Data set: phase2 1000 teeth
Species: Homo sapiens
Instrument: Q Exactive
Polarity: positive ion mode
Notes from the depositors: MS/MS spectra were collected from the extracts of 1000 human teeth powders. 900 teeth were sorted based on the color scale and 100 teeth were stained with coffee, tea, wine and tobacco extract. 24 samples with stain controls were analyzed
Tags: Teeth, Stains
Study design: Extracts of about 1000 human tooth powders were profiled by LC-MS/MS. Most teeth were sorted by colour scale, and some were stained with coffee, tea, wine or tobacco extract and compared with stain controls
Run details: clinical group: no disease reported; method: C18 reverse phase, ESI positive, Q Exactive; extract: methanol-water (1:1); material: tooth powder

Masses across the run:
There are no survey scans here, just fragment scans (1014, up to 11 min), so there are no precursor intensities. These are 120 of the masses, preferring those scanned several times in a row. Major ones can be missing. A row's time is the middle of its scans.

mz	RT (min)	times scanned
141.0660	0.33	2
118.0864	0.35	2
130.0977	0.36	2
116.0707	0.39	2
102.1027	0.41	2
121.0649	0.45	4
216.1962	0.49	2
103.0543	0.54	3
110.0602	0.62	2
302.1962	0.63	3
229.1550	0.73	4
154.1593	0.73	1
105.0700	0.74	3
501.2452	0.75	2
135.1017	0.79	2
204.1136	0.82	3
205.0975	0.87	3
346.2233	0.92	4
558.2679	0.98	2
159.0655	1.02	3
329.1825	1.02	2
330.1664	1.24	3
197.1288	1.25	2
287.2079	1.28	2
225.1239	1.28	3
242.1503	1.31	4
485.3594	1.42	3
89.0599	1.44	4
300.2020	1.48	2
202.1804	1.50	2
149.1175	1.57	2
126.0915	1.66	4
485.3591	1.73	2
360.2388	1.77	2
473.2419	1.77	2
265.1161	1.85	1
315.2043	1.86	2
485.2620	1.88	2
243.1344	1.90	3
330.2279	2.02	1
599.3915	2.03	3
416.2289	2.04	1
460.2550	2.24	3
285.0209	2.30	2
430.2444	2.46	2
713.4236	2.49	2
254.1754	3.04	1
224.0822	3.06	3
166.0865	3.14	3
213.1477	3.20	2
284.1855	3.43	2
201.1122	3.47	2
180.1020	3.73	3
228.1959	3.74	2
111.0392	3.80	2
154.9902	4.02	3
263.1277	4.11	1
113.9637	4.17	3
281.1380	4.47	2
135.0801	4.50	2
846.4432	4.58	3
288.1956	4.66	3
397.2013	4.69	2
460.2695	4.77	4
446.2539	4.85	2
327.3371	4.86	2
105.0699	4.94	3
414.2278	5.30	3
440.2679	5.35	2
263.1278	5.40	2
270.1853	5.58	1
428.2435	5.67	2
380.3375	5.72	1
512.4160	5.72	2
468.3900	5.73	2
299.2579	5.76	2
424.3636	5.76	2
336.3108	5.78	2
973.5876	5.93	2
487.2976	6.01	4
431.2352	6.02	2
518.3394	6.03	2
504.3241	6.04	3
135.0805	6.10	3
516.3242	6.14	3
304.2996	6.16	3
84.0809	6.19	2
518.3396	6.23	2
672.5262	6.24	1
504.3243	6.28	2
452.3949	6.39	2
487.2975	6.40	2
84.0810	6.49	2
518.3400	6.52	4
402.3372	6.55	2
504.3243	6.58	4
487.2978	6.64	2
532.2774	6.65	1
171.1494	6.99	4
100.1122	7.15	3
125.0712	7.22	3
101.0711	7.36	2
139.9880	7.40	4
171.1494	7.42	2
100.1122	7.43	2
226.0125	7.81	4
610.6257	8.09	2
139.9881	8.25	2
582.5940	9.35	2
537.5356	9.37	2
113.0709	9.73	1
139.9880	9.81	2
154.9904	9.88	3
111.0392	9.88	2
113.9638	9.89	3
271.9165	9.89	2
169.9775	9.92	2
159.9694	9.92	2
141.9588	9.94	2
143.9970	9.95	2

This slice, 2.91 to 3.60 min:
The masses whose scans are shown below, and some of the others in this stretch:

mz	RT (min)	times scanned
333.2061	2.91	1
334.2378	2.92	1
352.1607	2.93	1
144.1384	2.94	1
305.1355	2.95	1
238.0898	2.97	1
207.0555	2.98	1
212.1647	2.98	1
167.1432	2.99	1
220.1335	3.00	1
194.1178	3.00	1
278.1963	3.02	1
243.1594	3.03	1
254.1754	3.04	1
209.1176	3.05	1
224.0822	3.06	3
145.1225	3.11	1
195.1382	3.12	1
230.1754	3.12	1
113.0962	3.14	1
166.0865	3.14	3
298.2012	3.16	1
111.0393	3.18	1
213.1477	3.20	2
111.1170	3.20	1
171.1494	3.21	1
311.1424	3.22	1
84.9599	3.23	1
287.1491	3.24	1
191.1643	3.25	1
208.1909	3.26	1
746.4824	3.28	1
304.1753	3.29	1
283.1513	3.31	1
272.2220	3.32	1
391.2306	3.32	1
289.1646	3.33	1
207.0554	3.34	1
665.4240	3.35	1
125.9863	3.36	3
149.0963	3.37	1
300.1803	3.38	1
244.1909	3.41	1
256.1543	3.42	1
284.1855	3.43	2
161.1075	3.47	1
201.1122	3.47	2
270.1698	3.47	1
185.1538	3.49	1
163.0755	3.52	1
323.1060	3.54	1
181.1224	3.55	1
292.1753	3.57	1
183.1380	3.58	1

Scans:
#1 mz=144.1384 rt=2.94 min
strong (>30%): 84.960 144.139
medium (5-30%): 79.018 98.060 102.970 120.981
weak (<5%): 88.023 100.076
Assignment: Ion formula C8H18NO+; adduct and structure open. A better scan would help confirm this. Much of the strong signal is not assigned to this ion.

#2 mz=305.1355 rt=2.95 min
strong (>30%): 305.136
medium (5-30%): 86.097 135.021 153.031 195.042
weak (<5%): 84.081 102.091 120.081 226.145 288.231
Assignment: Small ions: 120.081 C8H10N+, 86.097 C5H12N+, 84.081 C5H10N+. Often a marker: 86.097 (leucine or isoleucine immonium), 84.081 (lysine or pipecolate immonium); isomers are possible. No formula scored well. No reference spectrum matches.

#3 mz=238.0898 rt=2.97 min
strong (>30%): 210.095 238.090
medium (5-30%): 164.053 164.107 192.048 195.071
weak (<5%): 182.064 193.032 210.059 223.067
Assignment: C12H16NO2S+; most likely C12H15NO2S as [M+H]+. No structure assigned. Confidence 0.78.
Peak assignments: 164.053 C9H10NS+ (C3H6O2 lost); 164.107 C10H14NO+ (C2H2OS lost); 182.064 C9H12NOS+ (C3H4O lost); 192.048 C10H10NOS+ (C2H6O lost); 193.032 C10H9O2S+ (C2H7N lost); 195.071 C10H13NOS+•; 210.059 C10H12NO2S+ (C2H4 lost); 210.095 C11H16NOS+ (CO lost); 238.090 C12H16NO2S+ precursor

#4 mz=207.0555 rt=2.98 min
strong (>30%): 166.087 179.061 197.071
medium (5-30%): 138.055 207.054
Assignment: Likely phenazine-1-carboxylic acid, O=C(O)c1cccc2nc3ccccc3nc12 (C13H8N2O2, [M+H-H2O]+).

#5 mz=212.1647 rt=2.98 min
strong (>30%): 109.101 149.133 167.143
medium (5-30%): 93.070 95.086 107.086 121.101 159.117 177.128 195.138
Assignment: Ion formula C12H22NO2+; adduct and structure open. Confidence 1.00.
Peak assignments: 93.070 C7H9+ (C5H13NO2 lost); 95.086 C7H11+ (C5H11NO2 lost); 107.086 C8H11+ (C4H11NO2 lost); 109.101 C8H13+ (C4H9NO2 lost); 121.101 C9H13+ (C3H9NO2 lost); 149.133 C11H17+ (CH5NO2 lost); 159.117 C12H15+ (2 H2O + NH3 lost); 167.143 C11H19O+ (CH3NO lost); 177.128 C12H17O+ (H2O + NH3 lost); 195.138 C12H19O2+ (NH3 lost)

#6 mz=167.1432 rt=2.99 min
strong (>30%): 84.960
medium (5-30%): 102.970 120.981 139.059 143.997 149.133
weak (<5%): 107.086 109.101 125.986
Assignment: Ion formula C11H19O+; adduct and structure open. A better scan would help confirm this. Much of the strong signal is not assigned to this ion.

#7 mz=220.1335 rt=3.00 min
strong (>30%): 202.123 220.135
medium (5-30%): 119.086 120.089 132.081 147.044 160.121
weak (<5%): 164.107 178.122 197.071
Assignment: C13H18NO2+; most likely C13H17NO2 as [M+H]+. No structure assigned. Confidence 0.88.
Peak assignments: 119.086 C9H11+ (C4H7NO2 lost); 132.081 C9H10N+ (C4H8O2 lost); 147.044 C9H7O2+ (C4H11N lost); 164.107 C10H14NO+ (C3H4O lost); 178.122 C11H16NO+ (C2H2O lost); 202.123 C13H16NO+ (H2O lost); 220.135 C13H18NO2+ precursor
Structure candidates for C13H17NO2 [M+H]+, most likely first: N-[4-(2-methylpropyl)phenyl]-2-oxopropanamide, CC(=O)C(=O)Nc1ccc(CC(C)C)cc1 13%; none of these 87%

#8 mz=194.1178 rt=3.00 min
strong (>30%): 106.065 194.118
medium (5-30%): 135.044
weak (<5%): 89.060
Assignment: C11H16NO2+; most likely C11H15NO2 as [M+H]+. No structure assigned. Confidence 0.99.
Peak assignments: 106.065 C7H8N+ (C4H8O2 lost); 135.044 C8H7O2+ (C3H9N lost); 194.118 C11H16NO2+ precursor
Structure candidates for C11H15NO2 [M+H]+, most likely first: ethyl 3-(4-aminophenyl)propanoate, CCOC(=O)CCc1ccc(N)cc1 12%; none of these 88%

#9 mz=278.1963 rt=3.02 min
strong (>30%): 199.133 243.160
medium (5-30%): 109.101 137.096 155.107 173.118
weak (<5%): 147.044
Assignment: Ion formula C13H28NO5+; adduct and structure open. Confidence 1.00. Likely class: Fatty Acyls.
Peak assignments: 109.101 C8H13+; 137.096 C9H13O+; 173.118 C9H17O3+ (C4H11NO2 lost); 199.133 C11H19O3+; 243.160 C13H23O4+ (H2O + NH3 lost)

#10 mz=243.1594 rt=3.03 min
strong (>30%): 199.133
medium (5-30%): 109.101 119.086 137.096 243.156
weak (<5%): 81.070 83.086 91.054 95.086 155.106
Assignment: Ion formula C13H23O4+; adduct and structure open. Confidence 0.98.
Peak assignments: 95.086 C7H11+ (C6H12O4 lost); 109.101 C8H13+ (C5H10O4 lost); 119.086 C9H11+; 137.096 C9H13O+ (C4H10O3 lost); 155.106 C9H15O2+ (C4H8O2 lost); 199.133 C11H19O3+ (C2H4O lost)
Structure candidates for C13H22O4 [M+H]+, most likely first: ethenyl 8-(1,3-dioxolan-2-yl)octanoate, C=COC(=O)CCCCCCCC1OCCO1 26%; C=COCCOC(=O)CCCCCCCC=O (in silico) 7%; O=C1CCCCCCC=COCCOCCO1 (in silico) 4%; none of these 63%

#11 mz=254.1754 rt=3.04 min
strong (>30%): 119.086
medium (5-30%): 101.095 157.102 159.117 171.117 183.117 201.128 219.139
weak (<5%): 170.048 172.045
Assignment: C14H24NO3+; most likely C14H20O3 as [M+NH4]+. No structure assigned. Confidence 0.95.
Peak assignments: 119.086 C9H11+ (C5H13NO3 lost); 157.102 C12H13+; 159.117 C12H15+; 171.117 C13H15+; 183.117 C14H15+; 201.128 C14H17O+ (2 H2O + NH3 lost); 219.139 C14H19O2+ (H2O + NH3 lost)

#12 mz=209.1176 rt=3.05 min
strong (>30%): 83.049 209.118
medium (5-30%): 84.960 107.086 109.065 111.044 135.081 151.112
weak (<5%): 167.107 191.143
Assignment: Ion formula C12H17O3+; adduct and structure open. Confidence 0.99.
Peak assignments: 83.049 C5H7O+ (C7H10O2 lost); 107.086 C8H11+ (C4H6O3 lost); 109.065 C7H9O+ (C5H8O2 lost); 111.044 C6H7O2+ (C6H10O lost); 135.081 C9H11O+ (C3H6O2 lost); 151.112 C10H15O+ (C2H2O2 lost); 167.107 C10H15O2+ (C2H2O lost); 209.118 C12H17O3+ precursor

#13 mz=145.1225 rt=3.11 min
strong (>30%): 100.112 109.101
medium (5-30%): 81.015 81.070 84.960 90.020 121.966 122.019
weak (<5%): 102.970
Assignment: C8H17O2+; most likely C8H16O2 as [M+H]+. No structure assigned. Much of the strong signal is not assigned to this ion.

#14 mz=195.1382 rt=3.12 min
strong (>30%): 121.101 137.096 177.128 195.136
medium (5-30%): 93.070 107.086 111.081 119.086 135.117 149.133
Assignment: Ion formula C12H19O2+; adduct and structure open. Confidence 1.00.
Peak assignments: 93.070 C7H9+ (C5H10O2 lost); 107.086 C8H11+ (C4H8O2 lost); 111.081 C7H11O+ (C5H8O lost); 119.086 C9H11+ (C3H8O2 lost); 121.101 C9H13+ (C3H6O2 lost); 135.117 C10H15+ (C2H4O2 lost); 137.096 C9H13O+ (C3H6O lost); 149.133 C11H17+ (CH2O2 lost); 177.128 C12H17O+ (H2O lost); 195.136 C12H19O2+ precursor

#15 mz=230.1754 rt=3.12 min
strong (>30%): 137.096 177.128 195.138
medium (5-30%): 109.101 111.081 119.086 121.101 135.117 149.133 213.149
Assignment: C12H24NO3+; most likely C12H20O3 as [M+NH4]+. No structure assigned. Confidence 0.97. Likely class: Lactones.
Peak assignments: 109.101 C8H13+ (C4H11NO3 lost); 111.081 C7H11O+ (C5H13NO2 lost); 119.086 C9H11+; 121.101 C9H13+; 135.117 C10H15+; 137.096 C9H13O+; 149.133 C11H17+; 177.128 C12H17O+ (2 H2O + NH3 lost); 195.138 C12H19O2+ (H2O + NH3 lost); 213.149 C12H21O3+ (NH3 lost)

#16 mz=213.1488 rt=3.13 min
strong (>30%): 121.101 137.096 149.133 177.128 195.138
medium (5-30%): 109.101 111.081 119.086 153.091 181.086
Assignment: C12H21O3+; most likely C12H20O3 as [M+H]+. No structure assigned. Confidence 0.94.
Peak assignments: 109.101 C8H13+ (C4H8O3 lost); 111.081 C7H11O+ (C5H10O2 lost); 119.086 C9H11+; 121.101 C9H13+ (C3H8O3 lost); 137.096 C9H13O+ (C3H8O2 lost); 149.133 C11H17+ (CH2O2 + H2O lost); 153.091 C9H13O2+ (C3H8O lost); 177.128 C12H17O+ (2 H2O lost); 195.138 C12H19O2+ (H2O lost)

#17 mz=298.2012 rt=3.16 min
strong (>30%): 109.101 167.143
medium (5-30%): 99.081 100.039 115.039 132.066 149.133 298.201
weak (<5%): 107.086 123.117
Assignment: Best ion formula, uncertain: C16H28NO4+. Confidence 0.85.
Peak assignments: 99.081 C6H11O+ (C10H17NO3 lost); 100.039 C4H6NO2+ (C12H22O2 lost); 109.101 C8H13+ (C8H15NO4 lost); 115.039 C5H7O3+ (C11H21NO lost); 132.066 C5H10NO3+ (C11H18O lost); 149.133 C11H17+ (C5H11NO4 lost); 167.143 C11H19O+ (C5H9NO3 lost); 298.201 C16H28NO4+ precursor

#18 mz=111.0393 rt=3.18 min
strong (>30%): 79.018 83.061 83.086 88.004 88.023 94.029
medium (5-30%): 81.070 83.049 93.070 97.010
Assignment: No formula scored well. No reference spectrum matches.

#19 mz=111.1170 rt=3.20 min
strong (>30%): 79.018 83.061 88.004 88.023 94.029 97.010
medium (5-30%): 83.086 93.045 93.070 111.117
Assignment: Best ion formula, uncertain: C8H15+. The call may need more than this one scan. Much of the strong signal is not assigned to this ion.

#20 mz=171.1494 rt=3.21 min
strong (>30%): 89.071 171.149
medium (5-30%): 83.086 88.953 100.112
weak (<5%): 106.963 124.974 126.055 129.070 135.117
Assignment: C9H19N2O+; most likely C9H18N2O as [M+H]+. No structure assigned. Confidence 0.92.
Peak assignments: 83.086 C6H11+ (C3H8N2O lost); 89.071 C3H9N2O+ (C6H10 lost); 100.112 C6H14N+ (C3H5NO lost); 171.149 C9H19N2O+ precursor
Structure candidates for C9H18N2O [M+H]+, most likely first: 2-amino-N-cyclohexylpropanamide, CC(N)C(=O)NC1CCCCC1 14%; 1-Cyclohexyl-3-ethylurea, CCNC(=O)NC1CCCCC1 6%; none of these 80%

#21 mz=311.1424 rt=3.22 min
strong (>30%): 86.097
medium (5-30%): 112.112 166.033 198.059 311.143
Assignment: Formula candidates: C15H23N2O3S+, score 0.89. Top candidate: [M+H]+ of C15H22N2O3S. Under C15H23N2O3S+: fragments: 198.059 C9H12NO2S+, 166.033 C8H8NOS+, 112.112 C7H14N+, 86.097 C5H12N+. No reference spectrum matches.

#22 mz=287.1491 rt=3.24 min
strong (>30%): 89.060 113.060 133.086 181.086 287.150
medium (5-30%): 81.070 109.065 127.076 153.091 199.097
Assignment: Formula candidates: C14H23O6+, score 0.76. Top candidate: [M+H]+ of C14H22O6. Under C14H23O6+: fragment formulas: 199.097 C10H15O4+, 181.086 C10H13O3+, 153.091 C9H13O2+, 133.086 C6H13O3+, 127.076 C7H11O2+, 113.060 C6H9O2+, 109.065 C7H9O+, 89.060 C4H9O2+, 81.070 C6H9+. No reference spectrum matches.

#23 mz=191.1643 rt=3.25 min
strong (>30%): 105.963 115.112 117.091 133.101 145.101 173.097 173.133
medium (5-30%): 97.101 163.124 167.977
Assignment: Small ions: 117.091 C6H13O2+. No formula scored well. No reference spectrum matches.

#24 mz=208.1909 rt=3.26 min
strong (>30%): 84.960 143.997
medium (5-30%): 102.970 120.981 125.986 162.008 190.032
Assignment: Best ion formula, uncertain: C10H26NO3+. The call may need more than this one scan. Much of the strong signal is not assigned to this ion.

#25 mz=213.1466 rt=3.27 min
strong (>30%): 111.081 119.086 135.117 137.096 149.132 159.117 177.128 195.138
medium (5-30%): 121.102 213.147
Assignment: Small ions: 149.132 C11H17+, 137.096 C9H13O+, 135.117 C10H15+. No formula scored well. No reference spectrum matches.

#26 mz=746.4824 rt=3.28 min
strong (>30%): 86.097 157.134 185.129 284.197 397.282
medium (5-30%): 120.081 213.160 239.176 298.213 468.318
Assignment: C38H64N7O8+; most likely C38H63N7O8 as [M+H]+. No structure assigned. Confidence 0.99. Likely class: Polypeptides.
Peak assignments: 86.097 C5H12N+; 120.081 C8H10N+; 157.134 C8H17N2O+; 185.129 C9H17N2O2+; 213.160 C11H21N2O2+; 239.176 C13H23N2O2+; 284.197 C14H26N3O3+; 298.213 C15H28N3O3+; 468.318 C23H42N5O5+

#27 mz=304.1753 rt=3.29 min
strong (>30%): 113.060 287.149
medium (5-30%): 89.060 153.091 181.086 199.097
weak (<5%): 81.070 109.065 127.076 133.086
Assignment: Best ion formula, uncertain: C14H26NO6+. Confidence 0.62.
Peak assignments: 81.070 C6H9+; 89.060 C4H9O2+; 109.065 C7H9O+ (C7H17NO5 lost); 113.060 C6H9O2+ (C8H17NO4 lost); 127.076 C7H11O2+ (C7H15NO4 lost); 153.091 C9H13O2+ (C5H13NO4 lost); 199.097 C10H15O4+ (C4H11NO2 lost); 287.149 C14H23O6+ (NH3 lost)

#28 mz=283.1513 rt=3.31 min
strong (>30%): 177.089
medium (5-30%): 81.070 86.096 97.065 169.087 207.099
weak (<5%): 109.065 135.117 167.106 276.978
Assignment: Small ions: 86.096 C5H12N+, 81.070 C6H9+. No formula scored well. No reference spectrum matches.

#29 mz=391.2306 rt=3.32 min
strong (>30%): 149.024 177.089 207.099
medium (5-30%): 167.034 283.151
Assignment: Likely Hexa(methoxymethyl)melamine, COCN(COC)c1nc(N(COC)COC)nc(N(COC)COC)n1 (C15H30N6O6, [M+H]+). Confidence 0.79. Likely class: Organonitrogen compounds.
Peak assignments: 149.024 C8H5O3+; 167.034 C8H7O4+; 177.089 C7H9N6+; 207.099 C8H11N6O+
Structure candidates for C15H30N6O6 [M+H]+, most likely first: Hexa(methoxymethyl)melamine, COCN(COC)c1nc(N(COC)COC)nc(N(COC)COC)n1 79%; none of these 21%

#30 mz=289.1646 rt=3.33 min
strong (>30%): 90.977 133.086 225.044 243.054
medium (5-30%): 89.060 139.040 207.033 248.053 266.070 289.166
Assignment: Ion formula C14H25O6+; adduct and structure open. A better scan would help confirm this. Much of the strong signal is not assigned to this ion.

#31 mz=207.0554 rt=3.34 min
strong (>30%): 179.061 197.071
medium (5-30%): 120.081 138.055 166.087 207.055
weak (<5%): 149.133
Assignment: Likely phenazine-1-carboxylic acid, O=C(O)c1cccc2nc3ccccc3nc12 (C13H8N2O2, [M+H-H2O]+). Confidence 0.86.
Peak assignments: 179.061 C12H7N2+ (CO lost); 207.055 C13H7N2O+ precursor
Structure candidates for C13H8N2O2 [M+H-H2O]+, most likely first: phenazine-1-carboxylic acid, O=C(O)c1cccc2nc3ccccc3nc12 86%; none of these 14%

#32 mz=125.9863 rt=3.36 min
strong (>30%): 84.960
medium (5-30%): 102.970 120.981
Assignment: Likely calcium adduct ion: CaC3H4NO2+. Confidence 0.65.

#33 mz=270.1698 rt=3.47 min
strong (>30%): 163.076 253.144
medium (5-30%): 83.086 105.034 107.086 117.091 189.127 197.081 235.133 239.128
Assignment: C14H24NO4+; most likely C14H20O4 as [M+NH4]+. No structure assigned. Confidence 0.75.
Peak assignments: 83.086 C6H11+ (C8H13NO4 lost); 105.034 C7H5O+; 107.086 C8H11+ (C6H13NO4 lost); 117.091 C6H13O2+ (C8H11NO2 lost); 189.127 C13H17O+; 197.081 C10H13O4+ (C4H11N lost); 235.133 C14H19O3+ (H2O + NH3 lost); 239.128 C13H19O4+ (CH5N lost); 253.144 C14H21O4+ (NH3 lost)

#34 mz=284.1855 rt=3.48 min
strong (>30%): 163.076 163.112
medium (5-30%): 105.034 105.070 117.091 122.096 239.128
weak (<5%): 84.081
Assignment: Best ion formula, uncertain: C15H26NO4+.

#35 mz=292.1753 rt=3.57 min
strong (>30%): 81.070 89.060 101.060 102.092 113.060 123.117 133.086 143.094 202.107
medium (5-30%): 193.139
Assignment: Best ion formula, uncertain: C13H26NO6+. A better scan would help confirm this. Confidence 0.74.
Peak assignments: 81.070 C6H9+; 89.060 C4H9O2+; 101.060 C5H9O2+ (C8H17NO4 lost); 102.092 C5H12NO+ (C8H14O5 lost); 113.060 C6H9O2+ (C7H17NO4 lost); 123.117 C9H15+ (C4H11NO6 lost); 133.086 C6H13O3+ (C7H13NO3 lost); 202.107 C9H16NO4+ (C4H10O2 lost)

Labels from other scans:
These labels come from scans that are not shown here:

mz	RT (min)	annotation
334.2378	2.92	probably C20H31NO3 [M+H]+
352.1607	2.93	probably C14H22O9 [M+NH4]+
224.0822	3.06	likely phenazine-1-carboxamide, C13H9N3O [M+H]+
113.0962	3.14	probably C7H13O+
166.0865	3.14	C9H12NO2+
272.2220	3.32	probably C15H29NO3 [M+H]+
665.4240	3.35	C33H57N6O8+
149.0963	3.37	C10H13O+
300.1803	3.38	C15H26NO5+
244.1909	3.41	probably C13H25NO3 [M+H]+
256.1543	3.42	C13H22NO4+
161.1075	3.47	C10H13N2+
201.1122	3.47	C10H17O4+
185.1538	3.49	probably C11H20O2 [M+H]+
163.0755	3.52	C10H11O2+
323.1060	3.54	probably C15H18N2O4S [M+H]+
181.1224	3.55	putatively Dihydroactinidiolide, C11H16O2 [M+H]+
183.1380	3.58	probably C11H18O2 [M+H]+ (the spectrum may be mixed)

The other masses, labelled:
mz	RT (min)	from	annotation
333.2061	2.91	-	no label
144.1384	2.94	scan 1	probably C8H18NO+ (the spectrum may be mixed)
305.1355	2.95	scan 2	no label
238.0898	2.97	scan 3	probably C12H15NO2S [M+H]+
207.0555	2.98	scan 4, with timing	likely phenazine-1-carboxylic acid, C13H8N2O2 [M+H-H2O]+, though it may just be [M+H-NH3]+ of the molecule that gives 224.0822 (likely phenazine-1-carboxamide)
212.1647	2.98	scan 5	C12H22NO2+
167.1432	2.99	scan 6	probably C11H19O+ (the spectrum may be mixed)
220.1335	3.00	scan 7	probably C13H17NO2 [M+H]+
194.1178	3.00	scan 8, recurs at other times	probably C11H15NO2 [M+H]+ (perhaps background, or a peak's tail)
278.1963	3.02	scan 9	C13H28NO5+
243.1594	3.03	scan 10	C13H23O4+
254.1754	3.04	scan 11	probably C14H20O3 [M+NH4]+
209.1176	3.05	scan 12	C12H17O3+
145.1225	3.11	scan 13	probably C8H16O2 [M+H]+ (the spectrum may be mixed)
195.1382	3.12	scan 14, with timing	probably [M+H-H2O]+ of the molecule that gives 230.1754 (C12H20O3)
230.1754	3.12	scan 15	probably C12H20O3 [M+NH4]+
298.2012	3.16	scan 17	tentatively C16H28NO4+
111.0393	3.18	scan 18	no label
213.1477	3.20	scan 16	probably C12H20O3 [M+H]+
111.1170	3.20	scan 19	tentatively C8H15+ (the spectrum may be mixed)
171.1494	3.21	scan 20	probably C9H18N2O [M+H]+
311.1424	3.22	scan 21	no label
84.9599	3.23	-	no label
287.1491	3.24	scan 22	no label
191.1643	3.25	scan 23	no label
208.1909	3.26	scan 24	tentatively C10H26NO3+ (the spectrum may be mixed)
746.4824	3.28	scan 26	probably C38H63N7O8 [M+H]+
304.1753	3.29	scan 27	tentatively C14H26NO6+
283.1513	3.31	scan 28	no label
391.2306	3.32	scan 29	likely Hexa(methoxymethyl)melamine, C15H30N6O6 [M+H]+, usually a lab contaminant
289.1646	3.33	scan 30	probably C14H25O6+ (the spectrum may be mixed)
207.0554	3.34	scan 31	likely phenazine-1-carboxylic acid, C13H8N2O2 [M+H-H2O]+
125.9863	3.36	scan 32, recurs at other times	probably a calcium adduct ion (perhaps background, or a peak's tail)
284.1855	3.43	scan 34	tentatively C15H26NO4+
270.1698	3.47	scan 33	probably C14H20O4 [M+NH4]+
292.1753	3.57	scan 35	tentatively C13H26NO6+

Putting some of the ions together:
- At 3.12 min, 2 masses probably come from one molecule, C12H20O3: 230.1754 [M+NH4]+ and 195.1382 [M+H-H2O]+.